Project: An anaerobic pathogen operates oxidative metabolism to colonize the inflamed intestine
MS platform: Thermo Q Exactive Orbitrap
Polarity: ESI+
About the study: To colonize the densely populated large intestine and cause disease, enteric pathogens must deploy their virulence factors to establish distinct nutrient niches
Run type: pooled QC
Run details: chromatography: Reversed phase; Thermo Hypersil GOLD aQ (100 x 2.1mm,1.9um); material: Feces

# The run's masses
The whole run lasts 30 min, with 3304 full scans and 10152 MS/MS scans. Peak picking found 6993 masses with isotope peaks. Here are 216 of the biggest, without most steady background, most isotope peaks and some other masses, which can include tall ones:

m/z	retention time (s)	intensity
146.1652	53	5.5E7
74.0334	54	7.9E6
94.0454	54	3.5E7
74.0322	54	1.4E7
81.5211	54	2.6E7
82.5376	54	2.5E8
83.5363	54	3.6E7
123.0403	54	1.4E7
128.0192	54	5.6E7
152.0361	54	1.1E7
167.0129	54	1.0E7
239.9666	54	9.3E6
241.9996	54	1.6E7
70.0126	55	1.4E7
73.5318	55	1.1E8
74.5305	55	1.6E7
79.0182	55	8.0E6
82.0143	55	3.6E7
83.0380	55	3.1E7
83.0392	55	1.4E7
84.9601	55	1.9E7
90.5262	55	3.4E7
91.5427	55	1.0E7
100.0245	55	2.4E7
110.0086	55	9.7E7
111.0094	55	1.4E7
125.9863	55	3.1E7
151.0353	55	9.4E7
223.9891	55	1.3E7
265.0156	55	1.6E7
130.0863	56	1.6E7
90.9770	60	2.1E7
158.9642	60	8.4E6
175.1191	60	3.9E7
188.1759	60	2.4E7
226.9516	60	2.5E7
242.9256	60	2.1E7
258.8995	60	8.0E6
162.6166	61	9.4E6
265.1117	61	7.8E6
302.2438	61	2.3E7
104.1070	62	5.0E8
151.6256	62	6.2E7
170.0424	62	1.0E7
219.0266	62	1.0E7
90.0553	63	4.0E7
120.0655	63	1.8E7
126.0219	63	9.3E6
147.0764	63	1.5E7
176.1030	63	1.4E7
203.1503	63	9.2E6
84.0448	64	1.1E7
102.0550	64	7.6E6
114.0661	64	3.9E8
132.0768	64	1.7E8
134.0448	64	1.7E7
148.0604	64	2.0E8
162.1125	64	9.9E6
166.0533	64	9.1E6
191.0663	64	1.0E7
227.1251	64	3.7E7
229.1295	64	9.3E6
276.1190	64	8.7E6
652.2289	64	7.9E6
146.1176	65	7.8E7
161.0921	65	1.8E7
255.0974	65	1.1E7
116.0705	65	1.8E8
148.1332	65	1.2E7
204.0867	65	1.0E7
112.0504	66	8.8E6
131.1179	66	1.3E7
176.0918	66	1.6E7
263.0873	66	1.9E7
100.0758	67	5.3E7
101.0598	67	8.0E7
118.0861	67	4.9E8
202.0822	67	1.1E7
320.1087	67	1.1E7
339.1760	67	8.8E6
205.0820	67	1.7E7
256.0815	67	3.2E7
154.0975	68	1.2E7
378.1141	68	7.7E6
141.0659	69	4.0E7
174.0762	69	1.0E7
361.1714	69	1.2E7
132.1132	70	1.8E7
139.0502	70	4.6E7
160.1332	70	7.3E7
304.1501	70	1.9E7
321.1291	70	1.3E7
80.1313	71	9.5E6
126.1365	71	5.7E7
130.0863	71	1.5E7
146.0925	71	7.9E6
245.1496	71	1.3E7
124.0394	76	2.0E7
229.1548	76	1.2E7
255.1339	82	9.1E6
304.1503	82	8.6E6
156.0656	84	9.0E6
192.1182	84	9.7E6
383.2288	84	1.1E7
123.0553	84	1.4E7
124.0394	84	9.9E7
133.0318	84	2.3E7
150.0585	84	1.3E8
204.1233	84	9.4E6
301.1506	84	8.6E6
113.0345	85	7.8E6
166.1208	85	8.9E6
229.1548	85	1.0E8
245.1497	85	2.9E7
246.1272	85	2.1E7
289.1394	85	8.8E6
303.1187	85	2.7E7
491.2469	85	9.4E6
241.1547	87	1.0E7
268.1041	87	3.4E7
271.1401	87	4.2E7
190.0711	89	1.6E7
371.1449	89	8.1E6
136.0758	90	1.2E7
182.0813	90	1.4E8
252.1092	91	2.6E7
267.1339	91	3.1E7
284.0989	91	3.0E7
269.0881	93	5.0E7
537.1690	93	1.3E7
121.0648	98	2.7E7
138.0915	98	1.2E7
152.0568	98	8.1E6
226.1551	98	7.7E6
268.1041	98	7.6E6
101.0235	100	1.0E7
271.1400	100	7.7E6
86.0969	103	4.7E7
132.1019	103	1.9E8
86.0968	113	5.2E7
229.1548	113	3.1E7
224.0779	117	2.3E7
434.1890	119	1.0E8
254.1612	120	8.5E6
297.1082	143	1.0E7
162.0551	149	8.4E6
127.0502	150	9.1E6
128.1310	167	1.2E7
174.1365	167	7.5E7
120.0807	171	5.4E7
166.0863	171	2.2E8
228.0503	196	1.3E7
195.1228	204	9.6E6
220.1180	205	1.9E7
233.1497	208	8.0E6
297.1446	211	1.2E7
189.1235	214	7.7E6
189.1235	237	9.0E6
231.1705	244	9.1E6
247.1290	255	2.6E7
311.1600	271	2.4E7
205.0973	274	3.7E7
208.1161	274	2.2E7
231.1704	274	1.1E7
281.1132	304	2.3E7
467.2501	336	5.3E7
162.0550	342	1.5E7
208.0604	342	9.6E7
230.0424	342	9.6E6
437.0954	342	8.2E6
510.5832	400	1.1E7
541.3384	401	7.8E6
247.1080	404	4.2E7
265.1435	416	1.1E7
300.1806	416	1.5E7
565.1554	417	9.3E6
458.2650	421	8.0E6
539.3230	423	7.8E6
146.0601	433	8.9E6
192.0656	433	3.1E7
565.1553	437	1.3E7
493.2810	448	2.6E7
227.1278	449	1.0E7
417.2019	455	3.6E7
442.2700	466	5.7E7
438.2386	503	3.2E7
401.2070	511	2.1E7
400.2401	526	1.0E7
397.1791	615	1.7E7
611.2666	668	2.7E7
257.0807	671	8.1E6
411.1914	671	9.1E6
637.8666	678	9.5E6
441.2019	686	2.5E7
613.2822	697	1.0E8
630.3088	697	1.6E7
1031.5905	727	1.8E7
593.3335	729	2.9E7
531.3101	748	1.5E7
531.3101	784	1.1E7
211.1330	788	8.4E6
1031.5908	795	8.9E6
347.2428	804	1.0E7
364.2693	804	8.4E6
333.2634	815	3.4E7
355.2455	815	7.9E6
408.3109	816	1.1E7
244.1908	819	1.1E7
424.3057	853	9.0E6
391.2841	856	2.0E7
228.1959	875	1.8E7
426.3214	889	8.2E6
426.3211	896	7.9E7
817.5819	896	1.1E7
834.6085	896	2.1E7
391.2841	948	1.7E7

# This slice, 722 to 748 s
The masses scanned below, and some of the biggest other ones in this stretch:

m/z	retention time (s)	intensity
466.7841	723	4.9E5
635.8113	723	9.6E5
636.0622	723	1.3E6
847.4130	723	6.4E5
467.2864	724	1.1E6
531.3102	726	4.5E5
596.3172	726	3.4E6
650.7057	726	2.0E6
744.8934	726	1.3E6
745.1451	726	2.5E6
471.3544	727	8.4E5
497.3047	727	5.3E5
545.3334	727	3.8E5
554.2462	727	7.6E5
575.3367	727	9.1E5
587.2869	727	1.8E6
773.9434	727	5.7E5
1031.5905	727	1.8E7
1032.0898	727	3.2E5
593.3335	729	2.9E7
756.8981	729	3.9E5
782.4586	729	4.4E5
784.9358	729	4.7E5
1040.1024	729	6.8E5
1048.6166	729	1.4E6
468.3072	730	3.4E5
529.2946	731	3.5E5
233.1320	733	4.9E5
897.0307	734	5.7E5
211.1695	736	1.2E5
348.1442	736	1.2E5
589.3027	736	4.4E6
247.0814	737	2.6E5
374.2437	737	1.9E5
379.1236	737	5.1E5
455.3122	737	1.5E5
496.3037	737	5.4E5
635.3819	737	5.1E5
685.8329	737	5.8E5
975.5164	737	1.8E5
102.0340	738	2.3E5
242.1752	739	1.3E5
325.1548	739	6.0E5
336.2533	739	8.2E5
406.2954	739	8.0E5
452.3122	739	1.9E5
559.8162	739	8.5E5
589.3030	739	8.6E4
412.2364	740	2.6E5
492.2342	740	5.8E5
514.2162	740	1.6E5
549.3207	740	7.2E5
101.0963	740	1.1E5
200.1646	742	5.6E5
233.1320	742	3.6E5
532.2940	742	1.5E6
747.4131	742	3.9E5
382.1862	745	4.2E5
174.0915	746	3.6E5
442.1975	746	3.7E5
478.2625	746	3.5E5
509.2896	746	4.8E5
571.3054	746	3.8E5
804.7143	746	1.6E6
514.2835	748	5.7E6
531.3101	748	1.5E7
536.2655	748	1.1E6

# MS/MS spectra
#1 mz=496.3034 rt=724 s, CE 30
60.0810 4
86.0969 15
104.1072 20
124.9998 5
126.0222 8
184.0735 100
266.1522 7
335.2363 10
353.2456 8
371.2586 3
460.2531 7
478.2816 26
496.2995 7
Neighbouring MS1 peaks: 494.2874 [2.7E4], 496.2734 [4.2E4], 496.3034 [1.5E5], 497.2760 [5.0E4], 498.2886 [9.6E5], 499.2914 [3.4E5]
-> Probably PC 15:0, C23H46NO8P, as [M+H]+.
Annotated peaks: 60.0810 C3H10N+; 86.0969 C5H12N+; 104.1072 C5H14NO+; 124.9998 C2H6O4P+; 184.0735 C5H15NO4P+; 266.1522 C11H25NO4P+; 353.2456 C17H38O5P+; 496.2995 precursor

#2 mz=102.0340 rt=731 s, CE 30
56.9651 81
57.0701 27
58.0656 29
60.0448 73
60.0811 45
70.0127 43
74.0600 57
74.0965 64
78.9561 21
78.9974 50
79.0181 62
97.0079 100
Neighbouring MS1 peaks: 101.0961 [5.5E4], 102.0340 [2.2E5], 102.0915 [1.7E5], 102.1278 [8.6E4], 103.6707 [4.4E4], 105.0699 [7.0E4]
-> No confident match or formula. The spectrum may be mixed.

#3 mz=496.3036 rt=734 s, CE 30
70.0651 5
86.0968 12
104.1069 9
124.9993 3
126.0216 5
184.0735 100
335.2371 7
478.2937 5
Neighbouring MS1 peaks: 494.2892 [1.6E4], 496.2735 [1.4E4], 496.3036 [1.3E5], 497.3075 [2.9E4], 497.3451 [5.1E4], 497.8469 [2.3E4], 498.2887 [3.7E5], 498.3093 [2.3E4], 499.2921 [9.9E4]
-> Lipid PC 15:0 (C23H46NO8P, [M+H]+); chains and positions are not fixed.
Annotated peaks: 70.0651 C4H8N+; 86.0968 C5H12N+; 104.1069 C5H14NO+; 184.0735 C5H15NO4P+; 478.2937 C23H45NO7P+ (H2O lost)

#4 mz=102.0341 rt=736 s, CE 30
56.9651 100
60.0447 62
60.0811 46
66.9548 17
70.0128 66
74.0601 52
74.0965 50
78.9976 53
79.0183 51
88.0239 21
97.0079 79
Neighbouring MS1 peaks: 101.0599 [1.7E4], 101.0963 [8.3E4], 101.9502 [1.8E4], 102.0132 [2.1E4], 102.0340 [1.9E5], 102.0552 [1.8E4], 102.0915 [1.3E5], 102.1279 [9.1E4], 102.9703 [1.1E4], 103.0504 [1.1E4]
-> Not annotated. The spectrum may be mixed.

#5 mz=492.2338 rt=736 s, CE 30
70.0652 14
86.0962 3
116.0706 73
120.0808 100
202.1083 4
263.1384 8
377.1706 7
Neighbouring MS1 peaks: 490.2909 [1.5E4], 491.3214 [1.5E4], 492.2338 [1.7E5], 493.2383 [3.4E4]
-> C24H34N3O8+; most likely C24H33N3O8 as [M+H]+. No structure assigned.
Annotated peaks: 70.0652 C4H8N+; 116.0706 C5H10NO2+; 120.0808 C8H10N+; 263.1384 C14H19N2O3+; 377.1706 C19H25N2O6+

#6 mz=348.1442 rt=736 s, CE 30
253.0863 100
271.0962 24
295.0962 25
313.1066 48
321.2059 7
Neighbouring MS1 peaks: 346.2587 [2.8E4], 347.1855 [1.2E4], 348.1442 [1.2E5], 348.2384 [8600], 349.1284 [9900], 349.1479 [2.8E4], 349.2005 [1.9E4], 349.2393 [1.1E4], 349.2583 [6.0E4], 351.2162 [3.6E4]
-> Composition C18H22NO6+; not identified further.
Annotated peaks: 253.0863 C16H13O3+; 271.0962 C16H15O4+ (C2H7NO2 lost); 295.0962 C18H15O4+ (2 H2O + NH3 lost); 313.1066 C18H17O5+ (H2O + NH3 lost)

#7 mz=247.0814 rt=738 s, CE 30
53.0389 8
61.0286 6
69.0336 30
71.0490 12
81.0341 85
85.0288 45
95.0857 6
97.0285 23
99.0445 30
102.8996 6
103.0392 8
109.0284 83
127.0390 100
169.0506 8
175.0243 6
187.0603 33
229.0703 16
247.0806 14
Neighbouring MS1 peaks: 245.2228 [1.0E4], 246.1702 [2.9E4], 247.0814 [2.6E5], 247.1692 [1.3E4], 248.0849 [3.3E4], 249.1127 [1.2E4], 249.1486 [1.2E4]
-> Composition C10H15O7+; not identified further.
Annotated peaks: 53.0389 C4H5+; 61.0286 C2H5O2+; 69.0336 C4H5O+; 71.0490 C4H7O+; 81.0341 C5H5O+; 85.0288 C4H5O2+; 95.0857 C7H11+; 97.0285 C5H5O2+; 99.0445 C5H7O2+; 103.0392 C4H7O3+; 109.0284 C6H5O2+; 127.0390 C6H7O3+; 169.0506 C8H9O4+ (C2H6O3 lost); 175.0243 C6H7O6+ (C4H8O lost); 187.0603 C8H11O5+ (C2H4O2 lost); 229.0703 C10H13O6+ (H2O lost); 247.0806 precursor

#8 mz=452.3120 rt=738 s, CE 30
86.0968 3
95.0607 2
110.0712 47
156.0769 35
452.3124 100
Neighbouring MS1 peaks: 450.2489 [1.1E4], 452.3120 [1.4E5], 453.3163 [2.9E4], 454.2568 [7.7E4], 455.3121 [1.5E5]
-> Formula C24H41N3O5 ([M+H]+), rings plus double bonds: 6. No structure assigned.
Annotated peaks: 86.0968 C5H12N+; 95.0607 C5H7N2+; 110.0712 C5H8N3+; 156.0769 C6H10N3O2+; 452.3124 precursor

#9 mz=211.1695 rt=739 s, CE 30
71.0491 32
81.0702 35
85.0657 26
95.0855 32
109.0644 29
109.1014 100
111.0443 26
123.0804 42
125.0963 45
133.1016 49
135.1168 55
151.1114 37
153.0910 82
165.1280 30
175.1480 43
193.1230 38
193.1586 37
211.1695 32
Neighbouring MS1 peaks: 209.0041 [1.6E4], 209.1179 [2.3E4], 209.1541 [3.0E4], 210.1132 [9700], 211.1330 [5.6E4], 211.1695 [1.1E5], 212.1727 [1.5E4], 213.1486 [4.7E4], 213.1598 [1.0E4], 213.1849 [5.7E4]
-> C13H23O2+; most likely C13H22O2 as [M+H]+. No structure assigned.
Annotated peaks: 71.0491 C4H7O+; 81.0702 C6H9+; 85.0657 C5H9O+; 95.0855 C7H11+; 109.0644 C7H9O+; 109.1014 C8H13+; 111.0443 C6H7O2+; 123.0804 C8H11O+ (C5H12O lost); 125.0963 C8H13O+ (C5H10O lost); 133.1016 C10H13+; 135.1168 C10H15+ (C3H8O2 lost); 151.1114 C10H15O+ (C3H8O lost); 153.0910 C9H13O2+ (C4H10 lost); 165.1280 C11H17O+ (C2H6O lost); 175.1480 C13H19+ (2 H2O lost); 193.1586 C13H21O+ (H2O lost); 211.1695 precursor

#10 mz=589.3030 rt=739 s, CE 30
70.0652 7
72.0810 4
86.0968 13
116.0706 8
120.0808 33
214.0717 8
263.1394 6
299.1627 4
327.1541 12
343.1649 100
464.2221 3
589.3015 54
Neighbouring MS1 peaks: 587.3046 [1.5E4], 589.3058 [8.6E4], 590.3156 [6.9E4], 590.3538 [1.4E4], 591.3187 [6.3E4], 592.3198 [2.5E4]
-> [M+H]+ of C33H40N4O6; best candidate, uncertain: C=CC1=C(C)C(CC2=NC(=Cc3[nH]c(CC4NC(=O)C(C)=C4CC)c(C)c3CCC(=O)O)C(CCC(=O)O)=C2C)NC1=O. A better scan would help confirm this.
Annotated peaks: 70.0652 C4H8N+; 86.0968 C5H12N+; 116.0706 C5H10NO2+; 120.0808 C8H10N+; 214.0717 C9H12NO5+; 263.1394 C14H19N2O3+; 343.1649 C19H23N2O4+; 589.3015 precursor
Possible structures for C33H40N4O6 [M+H]+ (probability): C=CC1=C(C)C(CC2=NC(=Cc3[nH]c(CC4NC(=O)C(C)=C4CC)c(C)c3CCC(=O)O)C(CCC(=O)O)=C2C)NC1=O: 0.57; other: 0.43

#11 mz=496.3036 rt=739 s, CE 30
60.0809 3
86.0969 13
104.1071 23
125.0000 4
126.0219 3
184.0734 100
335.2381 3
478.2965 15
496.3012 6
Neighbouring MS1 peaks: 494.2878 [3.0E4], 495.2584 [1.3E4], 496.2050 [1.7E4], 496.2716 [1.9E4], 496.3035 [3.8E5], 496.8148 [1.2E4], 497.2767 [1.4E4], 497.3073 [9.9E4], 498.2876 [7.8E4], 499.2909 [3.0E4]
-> Lipid PC 15:0 (C23H46NO8P, [M+H]+); chains and positions are not fixed.
Annotated peaks: 86.0969 C5H12N+; 104.1071 C5H14NO+; 184.0734 C5H15NO4P+; 496.3012 precursor

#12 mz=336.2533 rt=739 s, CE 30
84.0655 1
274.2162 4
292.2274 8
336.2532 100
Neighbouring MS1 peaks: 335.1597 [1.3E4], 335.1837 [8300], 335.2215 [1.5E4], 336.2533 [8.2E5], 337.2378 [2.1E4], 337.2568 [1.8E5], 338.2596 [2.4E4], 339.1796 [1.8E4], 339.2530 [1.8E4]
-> Composition C20H34NO3+; not identified further.
Annotated peaks: 274.2162 C18H28NO+ (C2H6O2 lost); 292.2274 C18H30NO2+ (C2H4O lost); 336.2532 precursor
Possible structures for C20H33NO3 [M+H]+ (probability): CCCCC(=NOCC)C1=C(O)CC(C2CCCCCC2)CC1=O: 0.12; other: 0.88

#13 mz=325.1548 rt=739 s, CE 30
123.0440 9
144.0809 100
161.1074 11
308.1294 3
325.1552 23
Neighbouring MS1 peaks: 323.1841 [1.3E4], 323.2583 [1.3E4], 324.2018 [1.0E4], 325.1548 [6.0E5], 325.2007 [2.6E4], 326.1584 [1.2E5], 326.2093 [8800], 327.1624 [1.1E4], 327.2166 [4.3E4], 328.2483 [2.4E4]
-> C19H21N2O3+; most likely C19H20N2O3 as [M+H]+. No structure assigned.
Annotated peaks: 123.0440 C7H7O2+; 144.0809 C10H10N+; 161.1074 C10H13N2+; 325.1552 precursor
Possible structures for C19H20N2O3 [M+H]+ (probability): O=C(CCc1ccc(O)c(O)c1)NCCc1c[nH]c2ccccc12 (in silico): 0.22; other: 0.78

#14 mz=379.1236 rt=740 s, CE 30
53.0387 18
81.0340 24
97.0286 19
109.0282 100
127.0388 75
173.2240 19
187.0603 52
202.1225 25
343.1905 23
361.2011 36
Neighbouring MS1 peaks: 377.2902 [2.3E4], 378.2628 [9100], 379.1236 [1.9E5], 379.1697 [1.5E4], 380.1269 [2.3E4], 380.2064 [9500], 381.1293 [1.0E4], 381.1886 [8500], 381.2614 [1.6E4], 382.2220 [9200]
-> Composition C15H23O11+; not identified further.
Annotated peaks: 53.0387 C4H5+; 81.0340 C5H5O+; 97.0286 C5H5O2+; 109.0282 C6H5O2+; 127.0388 C6H7O3+; 187.0603 C8H11O5+

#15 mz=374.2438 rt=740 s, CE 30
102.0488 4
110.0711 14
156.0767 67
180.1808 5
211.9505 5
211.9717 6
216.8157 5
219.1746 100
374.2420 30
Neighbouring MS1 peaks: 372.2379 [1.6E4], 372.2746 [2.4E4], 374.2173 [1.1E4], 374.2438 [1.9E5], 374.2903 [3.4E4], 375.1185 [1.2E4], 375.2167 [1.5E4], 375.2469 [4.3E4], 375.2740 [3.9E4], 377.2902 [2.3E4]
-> C21H32N3O3+; most likely C21H31N3O3 as [M+H]+. No structure assigned.
Annotated peaks: 110.0711 C5H8N3+; 156.0767 C6H10N3O2+; 219.1746 C15H23O+; 374.2420 precursor
Possible structures for C21H31N3O3 [M+H]+ (probability): CC(C)(C)c1cc(CNC(Cc2cnc[nH]2)C(=O)O)cc(C(C)(C)C)c1O (in silico): 0.20; other: 0.80

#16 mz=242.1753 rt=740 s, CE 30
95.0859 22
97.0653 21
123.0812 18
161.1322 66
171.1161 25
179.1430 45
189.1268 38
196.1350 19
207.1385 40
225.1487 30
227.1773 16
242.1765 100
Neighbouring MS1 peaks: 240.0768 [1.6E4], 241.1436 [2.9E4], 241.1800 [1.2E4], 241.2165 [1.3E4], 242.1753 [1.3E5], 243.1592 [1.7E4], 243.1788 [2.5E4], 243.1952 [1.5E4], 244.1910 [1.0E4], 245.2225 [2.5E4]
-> C13H24NO3+; most likely C13H20O3 as [M+NH4]+. No structure assigned.
Annotated peaks: 95.0859 C7H11+; 97.0653 C6H9O+; 123.0812 C8H11O+; 161.1322 C12H17+; 171.1161 C13H15+; 179.1430 C12H19O+ (CH5NO2 lost); 189.1268 C13H17O+ (2 H2O + NH3 lost); 207.1385 C13H19O2+ (H2O + NH3 lost); 225.1487 C13H21O3+ (NH3 lost); 242.1765 precursor

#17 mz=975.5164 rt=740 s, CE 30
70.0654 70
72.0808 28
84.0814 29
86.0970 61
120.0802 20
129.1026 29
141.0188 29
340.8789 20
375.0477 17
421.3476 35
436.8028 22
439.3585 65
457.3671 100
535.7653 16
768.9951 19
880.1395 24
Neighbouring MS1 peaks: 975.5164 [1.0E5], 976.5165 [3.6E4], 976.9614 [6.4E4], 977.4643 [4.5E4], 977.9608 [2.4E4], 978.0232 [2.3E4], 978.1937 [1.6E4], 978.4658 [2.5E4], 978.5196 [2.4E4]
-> Low-mass fragments fit 141.0188 C6H5O4+, 129.1026 C6H13N2O+, 86.0970 C5H12N+, 72.0808 C4H10N+, 70.0654 C4H8N+.

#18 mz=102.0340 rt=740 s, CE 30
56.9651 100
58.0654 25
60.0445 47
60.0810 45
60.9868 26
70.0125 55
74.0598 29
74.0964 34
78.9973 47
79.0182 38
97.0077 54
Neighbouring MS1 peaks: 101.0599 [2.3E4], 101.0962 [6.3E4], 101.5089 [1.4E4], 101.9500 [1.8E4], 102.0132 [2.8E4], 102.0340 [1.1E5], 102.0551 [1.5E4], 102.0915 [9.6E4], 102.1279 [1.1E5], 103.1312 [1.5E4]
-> Unknown. The spectrum may be mixed.

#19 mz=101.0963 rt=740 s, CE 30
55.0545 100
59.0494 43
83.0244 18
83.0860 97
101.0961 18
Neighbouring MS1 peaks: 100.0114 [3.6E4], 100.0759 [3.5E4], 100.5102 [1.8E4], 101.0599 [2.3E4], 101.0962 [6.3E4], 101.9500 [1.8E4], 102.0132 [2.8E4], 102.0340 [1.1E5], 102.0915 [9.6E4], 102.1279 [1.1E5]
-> C6H13O+; most likely C6H12O as [M+H]+. No structure assigned.
Annotated peaks: 55.0545 C4H7+ (C2H6O lost); 59.0494 C3H7O+ (C3H6 lost); 83.0860 C6H11+ (H2O lost); 101.0961 precursor

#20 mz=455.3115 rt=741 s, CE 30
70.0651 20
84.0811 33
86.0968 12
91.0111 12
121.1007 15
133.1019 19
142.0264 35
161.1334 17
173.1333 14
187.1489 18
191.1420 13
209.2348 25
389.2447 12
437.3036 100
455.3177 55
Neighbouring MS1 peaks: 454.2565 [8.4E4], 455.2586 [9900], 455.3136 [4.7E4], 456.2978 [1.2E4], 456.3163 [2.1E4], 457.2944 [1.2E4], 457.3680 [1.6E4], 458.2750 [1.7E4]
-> Low-mass fragments fit 86.0968 C5H12N+, 84.0811 C5H10N+, 70.0651 C4H8N+.

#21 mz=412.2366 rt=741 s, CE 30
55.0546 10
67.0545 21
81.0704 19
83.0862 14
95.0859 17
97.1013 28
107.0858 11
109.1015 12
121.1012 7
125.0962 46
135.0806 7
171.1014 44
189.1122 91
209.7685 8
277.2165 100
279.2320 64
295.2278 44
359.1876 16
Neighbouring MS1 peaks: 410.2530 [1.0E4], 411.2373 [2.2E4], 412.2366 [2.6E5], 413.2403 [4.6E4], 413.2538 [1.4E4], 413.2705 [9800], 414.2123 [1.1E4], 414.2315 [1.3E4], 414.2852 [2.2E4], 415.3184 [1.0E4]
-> Best ion formula, uncertain: C18H38NO7S+.
Annotated peaks: 55.0546 C4H7+; 67.0545 C5H7+; 81.0704 C6H9+; 83.0862 C6H11+; 95.0859 C7H11+; 97.1013 C7H13+; 107.0858 C8H11+; 109.1015 C8H13+; 121.1012 C9H13+; 125.0962 C8H13O+; 135.0806 C9H11O+; 171.1014 C9H15O3+; 189.1122 C9H17O4+

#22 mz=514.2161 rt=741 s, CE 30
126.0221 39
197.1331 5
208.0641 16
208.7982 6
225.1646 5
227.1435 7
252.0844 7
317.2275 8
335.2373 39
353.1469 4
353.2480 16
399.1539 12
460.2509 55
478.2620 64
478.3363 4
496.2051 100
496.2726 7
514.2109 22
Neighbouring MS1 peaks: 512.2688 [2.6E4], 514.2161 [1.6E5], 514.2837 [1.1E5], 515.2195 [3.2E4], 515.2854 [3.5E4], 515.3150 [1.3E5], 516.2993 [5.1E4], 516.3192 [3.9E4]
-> Comes out with scan 5, and the two masses fit one molecule, C24H33N3O8, as [M+H]+ there and [M+Na]+ here. So this ion is probably C24H33N3NaO8+.

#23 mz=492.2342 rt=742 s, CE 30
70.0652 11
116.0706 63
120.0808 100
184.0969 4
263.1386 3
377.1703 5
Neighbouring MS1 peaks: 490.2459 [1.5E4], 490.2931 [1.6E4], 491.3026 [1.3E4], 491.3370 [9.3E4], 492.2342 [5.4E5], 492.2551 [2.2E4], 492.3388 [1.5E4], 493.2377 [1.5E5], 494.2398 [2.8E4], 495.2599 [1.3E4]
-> C24H34N3O8+; most likely C24H33N3O8 as [M+H]+. No structure assigned. Class: Carboxylic acids and derivatives.
Annotated peaks: 70.0652 C4H8N+; 116.0706 C5H10NO2+; 120.0808 C8H10N+; 184.0969 C9H14NO3+; 377.1703 C19H25N2O6+

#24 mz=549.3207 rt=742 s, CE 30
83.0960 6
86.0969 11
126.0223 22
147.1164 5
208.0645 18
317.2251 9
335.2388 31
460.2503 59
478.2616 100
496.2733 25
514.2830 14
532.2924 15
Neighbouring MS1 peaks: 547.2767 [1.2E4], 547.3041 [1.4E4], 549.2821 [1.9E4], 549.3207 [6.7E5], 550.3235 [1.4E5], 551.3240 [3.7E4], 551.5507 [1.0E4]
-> C26H49N2O8S+; most likely C26H45NO8S as [M+NH4]+. No structure assigned.
Annotated peaks: 86.0969 C5H12N+; 126.0223 C2H8NO3S+; 147.1164 C11H15+; 208.0645 C7H14NO4S+; 317.2251 C16H33N2O2S+; 460.2503 C23H40O7S+•; 478.2616 C26H40NO5S+; 496.2733 C26H42NO6S+ (2 H2O + NH3 lost); 514.2830 C26H44NO7S+ (H2O + NH3 lost)
Possible structures for C26H45NO8S [M+NH4]+ (probability): CC(CCC(=O)NCCS(=O)(=O)O)C1CCC2C3C(O)CC4C(O)C(O)CCC4(C)C3CC(O)C12C: 0.06; CC(CCC(=O)NCCS(=O)(=O)O)C1CCC2(O)C3C(O)CC4CC(O)CC(O)C4(C)C3CCC12C: 0.04; other: 0.90

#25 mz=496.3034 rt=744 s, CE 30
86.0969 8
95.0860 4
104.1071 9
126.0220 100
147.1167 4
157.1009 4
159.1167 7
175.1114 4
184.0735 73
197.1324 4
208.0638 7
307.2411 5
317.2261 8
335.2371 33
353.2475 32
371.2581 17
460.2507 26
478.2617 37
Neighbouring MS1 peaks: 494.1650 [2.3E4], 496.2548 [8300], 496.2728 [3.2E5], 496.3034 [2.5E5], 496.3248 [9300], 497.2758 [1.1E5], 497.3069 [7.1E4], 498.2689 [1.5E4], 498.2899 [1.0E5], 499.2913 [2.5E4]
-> C23H47NO8P+; most likely C23H46NO8P as [M+H]+. No structure assigned. The spectrum may be mixed.

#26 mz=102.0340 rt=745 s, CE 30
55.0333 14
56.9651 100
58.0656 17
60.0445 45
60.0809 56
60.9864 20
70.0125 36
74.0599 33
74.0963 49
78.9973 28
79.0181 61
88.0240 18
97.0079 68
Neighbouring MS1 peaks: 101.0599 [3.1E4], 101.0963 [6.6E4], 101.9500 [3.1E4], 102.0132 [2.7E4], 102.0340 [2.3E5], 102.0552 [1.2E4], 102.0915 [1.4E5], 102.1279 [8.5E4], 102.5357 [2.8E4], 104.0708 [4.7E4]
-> Unassigned. The spectrum may be mixed.

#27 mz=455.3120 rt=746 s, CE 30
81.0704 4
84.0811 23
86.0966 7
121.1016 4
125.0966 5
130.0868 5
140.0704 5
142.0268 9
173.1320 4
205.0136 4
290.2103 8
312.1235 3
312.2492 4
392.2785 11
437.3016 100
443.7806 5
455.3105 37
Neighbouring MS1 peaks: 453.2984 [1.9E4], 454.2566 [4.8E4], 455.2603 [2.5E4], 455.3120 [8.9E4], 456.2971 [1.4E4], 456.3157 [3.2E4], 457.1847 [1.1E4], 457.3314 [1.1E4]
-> Composition C24H43N2O6+; not identified further.
Annotated peaks: 84.0811 C5H10N+; 86.0966 C5H12N+; 125.0966 C8H13O+; 130.0868 C6H12NO2+; 140.0704 C7H10NO2+; 173.1320 C13H17+; 437.3016 C24H41N2O5+ (H2O lost); 455.3105 precursor

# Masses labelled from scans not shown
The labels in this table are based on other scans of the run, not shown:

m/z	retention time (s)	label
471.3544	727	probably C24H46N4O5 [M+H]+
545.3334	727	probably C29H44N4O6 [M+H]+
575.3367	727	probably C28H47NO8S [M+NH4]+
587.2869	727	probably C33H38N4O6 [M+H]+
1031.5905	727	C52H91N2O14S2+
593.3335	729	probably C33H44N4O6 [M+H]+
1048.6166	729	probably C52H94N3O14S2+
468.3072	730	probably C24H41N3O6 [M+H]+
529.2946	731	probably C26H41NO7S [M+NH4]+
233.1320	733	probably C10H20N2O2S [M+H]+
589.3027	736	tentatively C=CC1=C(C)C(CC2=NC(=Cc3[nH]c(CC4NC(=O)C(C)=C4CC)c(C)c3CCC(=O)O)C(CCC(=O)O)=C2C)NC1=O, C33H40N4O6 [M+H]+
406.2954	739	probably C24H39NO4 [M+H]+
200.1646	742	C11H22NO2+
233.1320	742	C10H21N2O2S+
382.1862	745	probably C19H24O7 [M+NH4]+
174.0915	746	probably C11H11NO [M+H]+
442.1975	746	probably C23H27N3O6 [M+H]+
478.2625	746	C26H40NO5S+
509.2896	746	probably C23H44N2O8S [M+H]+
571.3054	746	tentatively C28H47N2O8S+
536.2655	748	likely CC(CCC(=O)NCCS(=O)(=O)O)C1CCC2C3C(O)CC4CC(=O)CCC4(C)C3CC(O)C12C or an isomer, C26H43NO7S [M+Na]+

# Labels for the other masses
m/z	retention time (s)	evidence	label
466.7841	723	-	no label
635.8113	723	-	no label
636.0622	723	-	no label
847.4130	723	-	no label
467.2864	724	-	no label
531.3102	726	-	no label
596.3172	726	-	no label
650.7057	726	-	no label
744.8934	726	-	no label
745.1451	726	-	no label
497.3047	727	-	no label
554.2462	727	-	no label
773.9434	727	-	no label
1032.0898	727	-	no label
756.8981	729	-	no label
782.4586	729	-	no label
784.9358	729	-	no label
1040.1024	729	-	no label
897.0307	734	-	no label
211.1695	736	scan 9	probably C13H22O2 [M+H]+
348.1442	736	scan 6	C18H22NO6+
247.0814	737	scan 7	C10H15O7+
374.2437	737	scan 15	probably C21H31N3O3 [M+H]+
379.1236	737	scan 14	C15H23O11+
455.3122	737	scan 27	C24H43N2O6+
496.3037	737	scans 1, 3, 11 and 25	likely PC 15:0, C23H46NO8P [M+H]+
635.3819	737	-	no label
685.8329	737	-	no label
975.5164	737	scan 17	no label
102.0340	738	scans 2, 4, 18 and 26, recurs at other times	no label (perhaps background, or a peak's tail)
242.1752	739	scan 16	probably C13H20O3 [M+NH4]+
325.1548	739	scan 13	probably C19H20N2O3 [M+H]+
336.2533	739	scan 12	C20H34NO3+
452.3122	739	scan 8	probably C24H41N3O5 [M+H]+
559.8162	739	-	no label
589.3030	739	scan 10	tentatively C=CC1=C(C)C(CC2=NC(=Cc3[nH]c(CC4NC(=O)C(C)=C4CC)c(C)c3CCC(=O)O)C(CCC(=O)O)=C2C)NC1=O, C33H40N4O6 [M+H]+
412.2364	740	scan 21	tentatively C18H38NO7S+
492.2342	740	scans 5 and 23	probably C24H33N3O8 [M+H]+
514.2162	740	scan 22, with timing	probably [M+Na]+ of the molecule that gives 492.2342 (C24H33N3O8)
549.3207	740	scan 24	probably C26H45NO8S [M+NH4]+
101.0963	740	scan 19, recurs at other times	probably C6H12O [M+H]+ (perhaps background, or a peak's tail)
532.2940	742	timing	probably [M+H]+ of the molecule that gives 549.3207 (C26H45NO8S)
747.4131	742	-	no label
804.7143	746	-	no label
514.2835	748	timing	probably [M+H]+ of the molecule that gives 536.2655 (C26H43NO7S)
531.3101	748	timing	probably [M+NH4]+ of the molecule that gives 536.2655 (C26H43NO7S)

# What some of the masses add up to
- At 740 s, 2 masses probably come from one molecule, C26H45NO8S: 549.3207 [M+NH4]+ and 532.2940 [M+H]+.
- At 740 s, 2 masses probably come from one molecule, C24H33N3O8: 492.2342 [M+H]+ and 514.2162 [M+Na]+.
- At 748 s, 3 masses probably come from one molecule, likely CC(CCC(=O)NCCS(=O)(=O)O)C1CCC2C3C(O)CC4CC(=O)CCC4(C)C3CC(O)C12C or an isomer (C26H43NO7S): 536.2655 [M+Na]+, 514.2835 [M+H]+ and 531.3101 [M+NH4]+.